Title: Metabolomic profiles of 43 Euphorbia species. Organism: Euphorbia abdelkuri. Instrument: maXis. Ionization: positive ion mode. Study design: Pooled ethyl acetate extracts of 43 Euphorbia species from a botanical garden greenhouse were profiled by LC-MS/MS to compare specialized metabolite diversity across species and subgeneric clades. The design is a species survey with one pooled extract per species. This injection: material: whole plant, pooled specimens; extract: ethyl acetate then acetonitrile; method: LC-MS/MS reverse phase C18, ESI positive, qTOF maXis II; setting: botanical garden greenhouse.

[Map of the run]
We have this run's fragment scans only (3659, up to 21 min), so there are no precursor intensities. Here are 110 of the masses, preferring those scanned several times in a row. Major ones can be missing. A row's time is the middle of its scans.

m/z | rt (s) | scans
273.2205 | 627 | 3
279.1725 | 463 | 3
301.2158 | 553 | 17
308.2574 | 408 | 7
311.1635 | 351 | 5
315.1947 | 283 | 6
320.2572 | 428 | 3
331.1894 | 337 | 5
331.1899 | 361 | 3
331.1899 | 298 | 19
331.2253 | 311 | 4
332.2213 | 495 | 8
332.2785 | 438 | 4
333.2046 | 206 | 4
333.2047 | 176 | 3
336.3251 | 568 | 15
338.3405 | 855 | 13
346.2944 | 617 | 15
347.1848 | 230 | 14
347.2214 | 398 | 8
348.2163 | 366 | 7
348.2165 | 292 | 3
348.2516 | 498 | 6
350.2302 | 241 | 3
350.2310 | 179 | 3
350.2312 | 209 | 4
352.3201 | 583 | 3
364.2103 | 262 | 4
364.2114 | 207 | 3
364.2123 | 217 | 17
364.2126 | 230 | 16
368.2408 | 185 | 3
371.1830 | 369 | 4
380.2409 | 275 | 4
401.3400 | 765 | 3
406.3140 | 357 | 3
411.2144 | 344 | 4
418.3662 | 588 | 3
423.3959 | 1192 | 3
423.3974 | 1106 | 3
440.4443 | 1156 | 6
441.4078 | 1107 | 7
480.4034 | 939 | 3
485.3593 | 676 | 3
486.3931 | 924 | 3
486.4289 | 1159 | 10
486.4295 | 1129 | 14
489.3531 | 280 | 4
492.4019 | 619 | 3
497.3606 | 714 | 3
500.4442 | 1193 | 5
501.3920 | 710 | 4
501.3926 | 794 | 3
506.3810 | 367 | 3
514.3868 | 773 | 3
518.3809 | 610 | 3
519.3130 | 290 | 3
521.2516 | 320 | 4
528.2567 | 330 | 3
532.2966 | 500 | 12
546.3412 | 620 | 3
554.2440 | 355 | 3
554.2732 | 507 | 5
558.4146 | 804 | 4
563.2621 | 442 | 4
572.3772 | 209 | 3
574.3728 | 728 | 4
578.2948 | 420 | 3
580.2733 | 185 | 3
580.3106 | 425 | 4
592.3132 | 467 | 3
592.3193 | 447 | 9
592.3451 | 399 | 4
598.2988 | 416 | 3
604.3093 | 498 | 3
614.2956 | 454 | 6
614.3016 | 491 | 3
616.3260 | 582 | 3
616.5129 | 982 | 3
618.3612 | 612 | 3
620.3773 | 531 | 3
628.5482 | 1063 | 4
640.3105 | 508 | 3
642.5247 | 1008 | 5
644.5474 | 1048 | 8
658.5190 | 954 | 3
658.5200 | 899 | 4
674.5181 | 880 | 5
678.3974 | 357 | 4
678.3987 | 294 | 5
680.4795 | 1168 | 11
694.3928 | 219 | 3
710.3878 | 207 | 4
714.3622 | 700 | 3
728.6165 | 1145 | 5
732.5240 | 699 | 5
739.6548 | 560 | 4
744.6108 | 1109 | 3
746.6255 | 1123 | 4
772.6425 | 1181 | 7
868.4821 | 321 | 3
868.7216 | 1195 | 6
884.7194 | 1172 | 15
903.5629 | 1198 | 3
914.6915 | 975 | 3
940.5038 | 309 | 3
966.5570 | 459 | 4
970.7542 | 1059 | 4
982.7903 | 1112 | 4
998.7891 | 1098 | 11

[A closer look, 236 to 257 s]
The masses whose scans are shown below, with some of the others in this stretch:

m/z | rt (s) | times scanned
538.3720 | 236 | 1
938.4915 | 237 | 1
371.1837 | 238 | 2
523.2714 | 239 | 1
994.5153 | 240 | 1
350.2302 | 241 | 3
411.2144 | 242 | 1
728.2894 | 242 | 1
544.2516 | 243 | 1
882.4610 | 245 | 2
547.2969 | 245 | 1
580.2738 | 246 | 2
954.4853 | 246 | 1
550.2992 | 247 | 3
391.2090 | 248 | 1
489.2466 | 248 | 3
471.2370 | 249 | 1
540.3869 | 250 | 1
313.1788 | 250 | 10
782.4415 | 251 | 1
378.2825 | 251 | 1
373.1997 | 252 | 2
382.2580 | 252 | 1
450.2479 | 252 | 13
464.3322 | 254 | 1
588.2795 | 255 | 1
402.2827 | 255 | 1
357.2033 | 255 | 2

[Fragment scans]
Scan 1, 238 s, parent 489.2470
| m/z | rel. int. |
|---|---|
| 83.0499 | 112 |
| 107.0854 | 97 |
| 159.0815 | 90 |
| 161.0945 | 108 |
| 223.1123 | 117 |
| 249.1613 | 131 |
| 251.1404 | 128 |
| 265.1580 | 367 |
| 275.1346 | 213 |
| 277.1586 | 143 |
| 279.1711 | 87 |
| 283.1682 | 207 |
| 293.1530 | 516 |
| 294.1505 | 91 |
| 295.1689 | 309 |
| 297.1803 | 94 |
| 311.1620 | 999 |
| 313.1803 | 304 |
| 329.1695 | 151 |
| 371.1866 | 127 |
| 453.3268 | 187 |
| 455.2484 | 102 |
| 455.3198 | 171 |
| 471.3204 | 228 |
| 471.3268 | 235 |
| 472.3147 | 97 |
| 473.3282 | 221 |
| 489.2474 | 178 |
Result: Best ion formula, uncertain: C27H37O8+.

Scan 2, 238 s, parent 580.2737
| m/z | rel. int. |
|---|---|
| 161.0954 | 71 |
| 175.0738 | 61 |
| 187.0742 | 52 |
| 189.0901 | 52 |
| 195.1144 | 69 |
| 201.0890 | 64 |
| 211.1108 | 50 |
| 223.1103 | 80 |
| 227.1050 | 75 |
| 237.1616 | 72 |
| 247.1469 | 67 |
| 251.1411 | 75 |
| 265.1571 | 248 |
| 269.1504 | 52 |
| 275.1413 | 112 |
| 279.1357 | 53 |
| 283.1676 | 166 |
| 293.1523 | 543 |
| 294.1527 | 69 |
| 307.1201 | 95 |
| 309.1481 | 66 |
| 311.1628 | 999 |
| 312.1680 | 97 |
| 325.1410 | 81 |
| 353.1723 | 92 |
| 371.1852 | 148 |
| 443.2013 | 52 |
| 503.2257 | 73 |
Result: Ion C29H42NO11+, likely [M+NH4]+ of C29H38O11; structure open. (p = 0.96).
Peaks: 161.0954 = C11H13O+ | 175.0738 = C11H11O2+ | 187.0742 = C12H11O2+ | 189.0901 = C12H13O2+ | 201.0890 = C13H13O2+ | 211.1108 = C15H15O+ | 223.1103 = C16H15O+ | 227.1050 = C15H15O2+ | 237.1616 = C18H21+ | 247.1469 = C19H19+ | 251.1411 = C18H19O+ | 265.1571 = C19H21O+ | 275.1413 = C20H19O+ | 279.1357 = C19H19O2+ | 283.1676 = C19H23O2+ | 293.1523 = C20H21O2+ | 311.1628 = C20H23O3+ | 325.1410 = C20H21O4+ | 353.1723 = C22H25O4+ | 503.2257 = C27H35O9+ (C2H7NO2 lost)

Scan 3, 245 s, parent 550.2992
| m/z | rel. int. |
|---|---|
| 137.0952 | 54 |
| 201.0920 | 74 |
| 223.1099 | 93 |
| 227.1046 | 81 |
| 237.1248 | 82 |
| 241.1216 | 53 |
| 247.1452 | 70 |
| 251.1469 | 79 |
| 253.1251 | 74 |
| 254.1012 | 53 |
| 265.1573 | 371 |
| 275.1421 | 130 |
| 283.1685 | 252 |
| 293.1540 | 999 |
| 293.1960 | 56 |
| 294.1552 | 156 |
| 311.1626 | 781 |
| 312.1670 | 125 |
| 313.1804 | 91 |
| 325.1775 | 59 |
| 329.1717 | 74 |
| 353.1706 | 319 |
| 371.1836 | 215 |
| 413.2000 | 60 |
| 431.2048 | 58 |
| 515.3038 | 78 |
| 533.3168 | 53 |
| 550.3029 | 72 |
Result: Ion C29H44NO9+, likely [M+NH4]+ of C29H40O9; structure open. (p = 0.93). Likely class: Prenol lipids.
Peaks: 137.0952 = C9H13O+ | 223.1099 = C16H15O+ | 227.1046 = C15H15O2+ | 237.1248 = C17H17O+ | 241.1216 = C16H17O2+ | 251.1469 = C11H23O6+ | 254.1012 = C12H16NO5+ | 265.1573 = C19H21O+ | 275.1421 = C20H19O+ | 283.1685 = C19H23O2+ | 311.1626 = C20H23O3+ | 325.1775 = C21H25O3+ | 329.1717 = C20H25O4+ | 371.1836 = C22H27O5+ | 431.2048 = C24H31O7+ | 550.3029 = C29H44NO9+ precursor

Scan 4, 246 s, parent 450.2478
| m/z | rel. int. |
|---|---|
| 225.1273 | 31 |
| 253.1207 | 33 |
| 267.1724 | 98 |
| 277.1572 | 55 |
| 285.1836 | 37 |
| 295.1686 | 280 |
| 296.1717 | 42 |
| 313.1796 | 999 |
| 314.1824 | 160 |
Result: The ion is C24H36NO7+. (p = 0.93).
Peaks: 267.1724 = C19H23O+ | 313.1796 = C23H23N+•

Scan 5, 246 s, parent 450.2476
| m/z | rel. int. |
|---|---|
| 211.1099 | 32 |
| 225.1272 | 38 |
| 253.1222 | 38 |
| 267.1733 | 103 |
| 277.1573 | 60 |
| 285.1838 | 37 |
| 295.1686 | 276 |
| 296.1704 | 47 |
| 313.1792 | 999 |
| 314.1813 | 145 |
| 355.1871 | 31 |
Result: Ion C24H36NO7+, likely [M+NH4]+ of C24H32O7; structure open. (p = 0.89).
Peaks: 267.1733 = C19H23O+ | 313.1792 = C20H25O3+

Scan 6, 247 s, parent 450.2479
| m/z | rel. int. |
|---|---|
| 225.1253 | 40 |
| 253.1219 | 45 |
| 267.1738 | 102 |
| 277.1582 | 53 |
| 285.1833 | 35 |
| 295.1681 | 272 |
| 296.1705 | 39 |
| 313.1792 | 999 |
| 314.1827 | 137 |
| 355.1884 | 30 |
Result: Ion C24H36NO7+, likely [M+NH4]+ of C24H32O7; structure open. (p = 0.89).
Peaks: 267.1738 = C19H23O+ | 313.1792 = C20H25O3+

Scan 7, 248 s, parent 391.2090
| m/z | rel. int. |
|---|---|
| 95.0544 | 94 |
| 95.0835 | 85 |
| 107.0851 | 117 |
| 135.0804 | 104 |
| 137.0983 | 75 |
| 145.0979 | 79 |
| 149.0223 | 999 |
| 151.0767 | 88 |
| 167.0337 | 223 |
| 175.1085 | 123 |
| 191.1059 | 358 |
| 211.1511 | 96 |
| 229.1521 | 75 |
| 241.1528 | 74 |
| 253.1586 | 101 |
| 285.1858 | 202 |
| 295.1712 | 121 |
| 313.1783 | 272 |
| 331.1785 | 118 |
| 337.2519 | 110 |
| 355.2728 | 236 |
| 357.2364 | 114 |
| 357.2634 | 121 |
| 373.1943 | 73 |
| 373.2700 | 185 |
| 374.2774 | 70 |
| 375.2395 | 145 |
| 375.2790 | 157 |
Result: The ion is C22H31O6+. (p = 0.98).
Peaks: 107.0851 = C8H11+ | 135.0804 = C9H11O+ | 149.0223 = C8H5O3+ | 167.0337 = C8H7O4+ | 191.1059 = C12H15O2+ | 313.1783 = C20H25O3+ (C2H6O3 lost)

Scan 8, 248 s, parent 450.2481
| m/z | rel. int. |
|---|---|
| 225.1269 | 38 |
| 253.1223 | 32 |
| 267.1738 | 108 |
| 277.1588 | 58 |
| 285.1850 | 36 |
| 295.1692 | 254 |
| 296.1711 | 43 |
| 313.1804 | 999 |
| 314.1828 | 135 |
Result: The ion is C24H36NO7+. (p = 0.93).
Peaks: 267.1738 = C19H23O+ | 313.1804 = C23H23N+•

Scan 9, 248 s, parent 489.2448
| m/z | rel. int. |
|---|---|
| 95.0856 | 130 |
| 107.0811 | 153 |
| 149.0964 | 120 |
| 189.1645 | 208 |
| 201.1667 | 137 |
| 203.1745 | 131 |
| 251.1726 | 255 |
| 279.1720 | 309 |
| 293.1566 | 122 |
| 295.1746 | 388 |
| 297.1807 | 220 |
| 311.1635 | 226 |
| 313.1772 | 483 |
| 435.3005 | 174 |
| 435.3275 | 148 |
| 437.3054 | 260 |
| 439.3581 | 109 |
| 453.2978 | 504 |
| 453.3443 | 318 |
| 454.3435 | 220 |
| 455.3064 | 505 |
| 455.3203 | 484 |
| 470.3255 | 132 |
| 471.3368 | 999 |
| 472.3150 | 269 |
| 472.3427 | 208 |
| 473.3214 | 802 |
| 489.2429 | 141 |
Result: By mass alone: 107.0811 C3H11N2O2+, 95.0856 C7H11+.

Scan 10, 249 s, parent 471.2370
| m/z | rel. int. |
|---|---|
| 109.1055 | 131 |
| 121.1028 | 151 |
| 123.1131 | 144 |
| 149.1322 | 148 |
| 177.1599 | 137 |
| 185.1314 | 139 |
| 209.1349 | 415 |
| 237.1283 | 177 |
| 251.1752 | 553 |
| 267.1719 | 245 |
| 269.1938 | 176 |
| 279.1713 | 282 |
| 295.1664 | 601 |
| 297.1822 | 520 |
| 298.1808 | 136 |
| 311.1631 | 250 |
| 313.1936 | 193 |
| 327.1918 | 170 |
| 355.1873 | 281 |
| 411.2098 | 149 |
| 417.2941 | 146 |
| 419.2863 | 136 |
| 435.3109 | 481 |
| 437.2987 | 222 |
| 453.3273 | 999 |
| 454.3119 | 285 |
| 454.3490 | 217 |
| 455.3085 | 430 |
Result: No annotation.

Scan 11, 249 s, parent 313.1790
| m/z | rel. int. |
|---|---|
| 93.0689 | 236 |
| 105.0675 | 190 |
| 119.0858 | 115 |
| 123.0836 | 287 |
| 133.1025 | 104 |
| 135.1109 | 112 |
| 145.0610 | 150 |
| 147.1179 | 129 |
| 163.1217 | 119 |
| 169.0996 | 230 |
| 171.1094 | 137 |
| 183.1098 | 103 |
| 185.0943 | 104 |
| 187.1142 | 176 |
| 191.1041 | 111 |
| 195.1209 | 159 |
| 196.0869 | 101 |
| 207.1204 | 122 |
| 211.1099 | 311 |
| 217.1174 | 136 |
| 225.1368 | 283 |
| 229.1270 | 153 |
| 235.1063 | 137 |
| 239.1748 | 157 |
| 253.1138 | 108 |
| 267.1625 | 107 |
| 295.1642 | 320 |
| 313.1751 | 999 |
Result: By mass alone: 169.0996 C13H13+, 163.1217 C10H15N2+, 93.0689 C7H9+.

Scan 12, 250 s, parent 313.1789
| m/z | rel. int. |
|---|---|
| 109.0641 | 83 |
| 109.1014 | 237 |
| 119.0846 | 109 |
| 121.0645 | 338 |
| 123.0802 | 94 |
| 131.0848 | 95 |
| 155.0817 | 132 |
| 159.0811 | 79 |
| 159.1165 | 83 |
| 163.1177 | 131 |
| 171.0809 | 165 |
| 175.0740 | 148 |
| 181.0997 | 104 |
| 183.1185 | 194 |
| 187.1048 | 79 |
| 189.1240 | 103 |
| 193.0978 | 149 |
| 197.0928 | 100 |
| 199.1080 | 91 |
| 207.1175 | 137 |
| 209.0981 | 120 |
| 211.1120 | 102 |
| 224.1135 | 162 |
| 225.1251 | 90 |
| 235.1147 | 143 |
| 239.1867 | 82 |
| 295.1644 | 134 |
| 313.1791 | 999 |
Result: Best ion formula, uncertain: C20H25O3+.

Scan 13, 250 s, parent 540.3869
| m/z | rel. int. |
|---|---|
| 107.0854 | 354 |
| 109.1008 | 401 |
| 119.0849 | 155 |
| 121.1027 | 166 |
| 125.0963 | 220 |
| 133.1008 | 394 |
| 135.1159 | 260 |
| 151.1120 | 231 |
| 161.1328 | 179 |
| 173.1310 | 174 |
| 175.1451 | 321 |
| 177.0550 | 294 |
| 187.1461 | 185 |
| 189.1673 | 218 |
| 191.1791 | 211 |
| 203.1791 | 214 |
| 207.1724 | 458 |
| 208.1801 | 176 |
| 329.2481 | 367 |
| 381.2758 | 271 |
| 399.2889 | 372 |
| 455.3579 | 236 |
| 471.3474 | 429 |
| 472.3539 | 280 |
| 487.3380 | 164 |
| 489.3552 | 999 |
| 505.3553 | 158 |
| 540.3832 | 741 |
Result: Best ion formula, uncertain: C30H54NO7+. This ion alone may not settle the call.

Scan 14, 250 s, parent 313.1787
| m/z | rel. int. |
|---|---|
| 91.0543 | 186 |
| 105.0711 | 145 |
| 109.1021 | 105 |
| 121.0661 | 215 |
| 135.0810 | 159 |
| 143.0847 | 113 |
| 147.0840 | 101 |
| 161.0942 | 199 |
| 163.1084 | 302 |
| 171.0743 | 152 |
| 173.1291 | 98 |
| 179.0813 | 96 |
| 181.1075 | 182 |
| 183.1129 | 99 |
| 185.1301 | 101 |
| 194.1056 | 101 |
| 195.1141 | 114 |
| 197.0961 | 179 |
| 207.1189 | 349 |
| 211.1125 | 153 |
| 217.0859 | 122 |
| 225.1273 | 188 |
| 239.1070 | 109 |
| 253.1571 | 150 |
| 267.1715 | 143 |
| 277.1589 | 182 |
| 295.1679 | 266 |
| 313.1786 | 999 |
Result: Best ion formula, uncertain: C20H25O3+.

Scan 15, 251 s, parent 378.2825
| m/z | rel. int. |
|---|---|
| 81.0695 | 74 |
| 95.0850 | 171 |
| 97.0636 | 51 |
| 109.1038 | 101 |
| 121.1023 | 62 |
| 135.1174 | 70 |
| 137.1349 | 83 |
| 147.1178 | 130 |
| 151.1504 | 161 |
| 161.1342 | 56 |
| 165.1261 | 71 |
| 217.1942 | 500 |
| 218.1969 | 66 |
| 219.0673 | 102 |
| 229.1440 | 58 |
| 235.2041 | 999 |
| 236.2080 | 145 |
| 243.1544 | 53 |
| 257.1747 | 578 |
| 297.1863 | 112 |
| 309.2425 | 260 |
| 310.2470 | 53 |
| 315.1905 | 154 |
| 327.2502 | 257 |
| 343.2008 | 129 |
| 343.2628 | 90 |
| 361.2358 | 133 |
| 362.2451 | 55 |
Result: Formula candidates: C19H40NO6+, score 0.15. By mass alone: 95.0850 C7H11+, 81.0695 C6H9+.

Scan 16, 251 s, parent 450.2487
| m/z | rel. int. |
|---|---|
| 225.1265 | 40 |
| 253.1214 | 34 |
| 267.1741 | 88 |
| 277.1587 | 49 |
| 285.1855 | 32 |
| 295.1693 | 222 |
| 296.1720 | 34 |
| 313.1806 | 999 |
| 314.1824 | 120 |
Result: The ion is C24H36NO7+. (p = 0.93).
Peaks: 313.1806 = C23H23N+•

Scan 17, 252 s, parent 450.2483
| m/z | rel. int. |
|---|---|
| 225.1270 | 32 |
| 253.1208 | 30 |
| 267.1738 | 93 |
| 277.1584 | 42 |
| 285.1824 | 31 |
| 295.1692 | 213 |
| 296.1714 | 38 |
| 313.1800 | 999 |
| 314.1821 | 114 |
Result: The ion is C24H36NO7+. (p = 0.93).
Peaks: 267.1738 = C19H23O+ | 313.1800 = C23H23N+•

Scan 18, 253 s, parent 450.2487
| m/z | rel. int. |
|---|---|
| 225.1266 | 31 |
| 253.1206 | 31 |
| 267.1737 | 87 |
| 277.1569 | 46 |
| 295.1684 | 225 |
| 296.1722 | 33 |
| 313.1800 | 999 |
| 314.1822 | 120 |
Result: The ion is C24H36NO7+. (p = 0.93).
Peaks: 267.1737 = C19H23O+ | 313.1800 = C23H23N+•

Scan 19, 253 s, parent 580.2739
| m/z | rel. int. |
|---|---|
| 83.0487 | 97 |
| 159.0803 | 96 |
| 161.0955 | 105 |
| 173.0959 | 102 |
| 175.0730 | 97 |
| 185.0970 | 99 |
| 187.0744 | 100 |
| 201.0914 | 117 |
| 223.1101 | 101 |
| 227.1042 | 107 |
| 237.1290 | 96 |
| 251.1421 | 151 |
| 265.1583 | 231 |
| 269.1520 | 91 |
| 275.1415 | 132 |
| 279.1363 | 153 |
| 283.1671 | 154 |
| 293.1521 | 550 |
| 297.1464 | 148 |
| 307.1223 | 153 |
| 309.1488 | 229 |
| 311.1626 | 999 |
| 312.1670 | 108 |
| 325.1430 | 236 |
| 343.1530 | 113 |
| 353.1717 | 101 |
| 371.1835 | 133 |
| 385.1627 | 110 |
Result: The ion is C29H42NO11+. (p = 0.98).
Peaks: 83.0487 = C5H7O+ | 159.0803 = C11H11O+ | 161.0955 = C11H13O+ | 173.0959 = C12H13O+ | 187.0744 = C12H11O2+ | 223.1101 = C16H15O+ | 227.1042 = C15H15O2+ | 251.1421 = C18H19O+ | 269.1520 = C18H21O2+ | 275.1415 = C20H19O+ | 279.1363 = C19H19O2+ | 283.1671 = C19H23O2+ | 293.1521 = C20H21O2+ | 297.1464 = C19H21O3+ | 309.1488 = C23H19N+• | 311.1626 = C20H23O3+ | 343.1530 = C20H23O5+ | 353.1717 = C22H25O4+ | 371.1835 = C22H27O5+ | 385.1627 = C22H25O6+

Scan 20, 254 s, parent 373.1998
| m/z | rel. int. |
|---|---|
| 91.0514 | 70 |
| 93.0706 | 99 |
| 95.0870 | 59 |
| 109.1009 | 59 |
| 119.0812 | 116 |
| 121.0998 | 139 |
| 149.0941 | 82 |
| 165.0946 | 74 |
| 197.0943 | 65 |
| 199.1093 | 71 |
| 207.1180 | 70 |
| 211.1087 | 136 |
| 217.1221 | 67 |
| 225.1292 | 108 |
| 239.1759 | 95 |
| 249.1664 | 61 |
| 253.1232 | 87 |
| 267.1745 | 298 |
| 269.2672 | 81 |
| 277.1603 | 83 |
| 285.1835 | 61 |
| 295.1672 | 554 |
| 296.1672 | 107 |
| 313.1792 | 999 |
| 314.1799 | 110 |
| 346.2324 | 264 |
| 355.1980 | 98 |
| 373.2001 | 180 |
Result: The ion is C22H29O5+. (p = 0.98).
Candidates for C22H30O6 [M+H-H2O]+, with the chance of each: C=C1C(=O)C23CC1CC(OC(C)=O)C2C12CCCC(C)(C)C1C(O)C3(O)OC2 (0.13) | other (0.87)
Peaks: 109.1009 = C8H13+ | 197.0943 = C14H13O+ | 285.1835 = C19H25O2+ (C3H4O3 lost) | 295.1672 = C20H23O2+ (C2H6O3 lost) | 313.1792 = C20H25O3+ (C2H4O2 lost) | 373.2001 = C22H29O5+ precursor

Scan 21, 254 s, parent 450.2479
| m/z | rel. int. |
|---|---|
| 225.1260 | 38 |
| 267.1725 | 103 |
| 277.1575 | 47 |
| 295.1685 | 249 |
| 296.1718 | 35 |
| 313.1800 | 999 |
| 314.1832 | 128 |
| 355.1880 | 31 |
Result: The ion is C24H36NO7+. (p = 0.93).
Peaks: 267.1725 = C19H23O+ | 313.1800 = C23H23N+•

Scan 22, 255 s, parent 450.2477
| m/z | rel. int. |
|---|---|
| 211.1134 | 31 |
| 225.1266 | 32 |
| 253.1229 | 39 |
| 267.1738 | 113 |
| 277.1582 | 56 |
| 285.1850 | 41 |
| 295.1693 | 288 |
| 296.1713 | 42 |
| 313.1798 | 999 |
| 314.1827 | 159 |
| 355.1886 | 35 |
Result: The ion is C24H36NO7+. (p = 0.93).
Peaks: 267.1738 = C19H23O+ | 313.1798 = C23H23N+•

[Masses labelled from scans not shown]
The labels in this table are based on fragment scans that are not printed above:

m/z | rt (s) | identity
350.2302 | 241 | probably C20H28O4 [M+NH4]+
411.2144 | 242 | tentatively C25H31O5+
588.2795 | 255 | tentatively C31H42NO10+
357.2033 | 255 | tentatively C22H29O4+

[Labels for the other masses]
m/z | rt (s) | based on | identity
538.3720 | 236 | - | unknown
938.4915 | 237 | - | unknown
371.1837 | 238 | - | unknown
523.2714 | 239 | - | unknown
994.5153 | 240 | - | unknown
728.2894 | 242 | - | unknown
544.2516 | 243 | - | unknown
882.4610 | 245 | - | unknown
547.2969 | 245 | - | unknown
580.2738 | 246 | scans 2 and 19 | probably C29H38O11 [M+NH4]+
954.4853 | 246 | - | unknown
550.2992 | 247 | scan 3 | probably C29H40O9 [M+NH4]+
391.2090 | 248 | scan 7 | C22H31O6+
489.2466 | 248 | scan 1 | tentatively C27H37O8+
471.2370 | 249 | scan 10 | unknown
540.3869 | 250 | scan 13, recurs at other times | tentatively C30H54NO7+ (perhaps background, or a peak's tail)
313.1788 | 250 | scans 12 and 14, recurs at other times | tentatively C20H25O3+ (perhaps background, or a peak's tail)
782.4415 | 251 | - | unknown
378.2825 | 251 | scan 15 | unknown
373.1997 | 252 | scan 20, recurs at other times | C22H29O5+ (perhaps background, or a peak's tail)
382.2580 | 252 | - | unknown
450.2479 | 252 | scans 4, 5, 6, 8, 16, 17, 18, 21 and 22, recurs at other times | probably C24H32O7 [M+NH4]+ (perhaps background, or a peak's tail)
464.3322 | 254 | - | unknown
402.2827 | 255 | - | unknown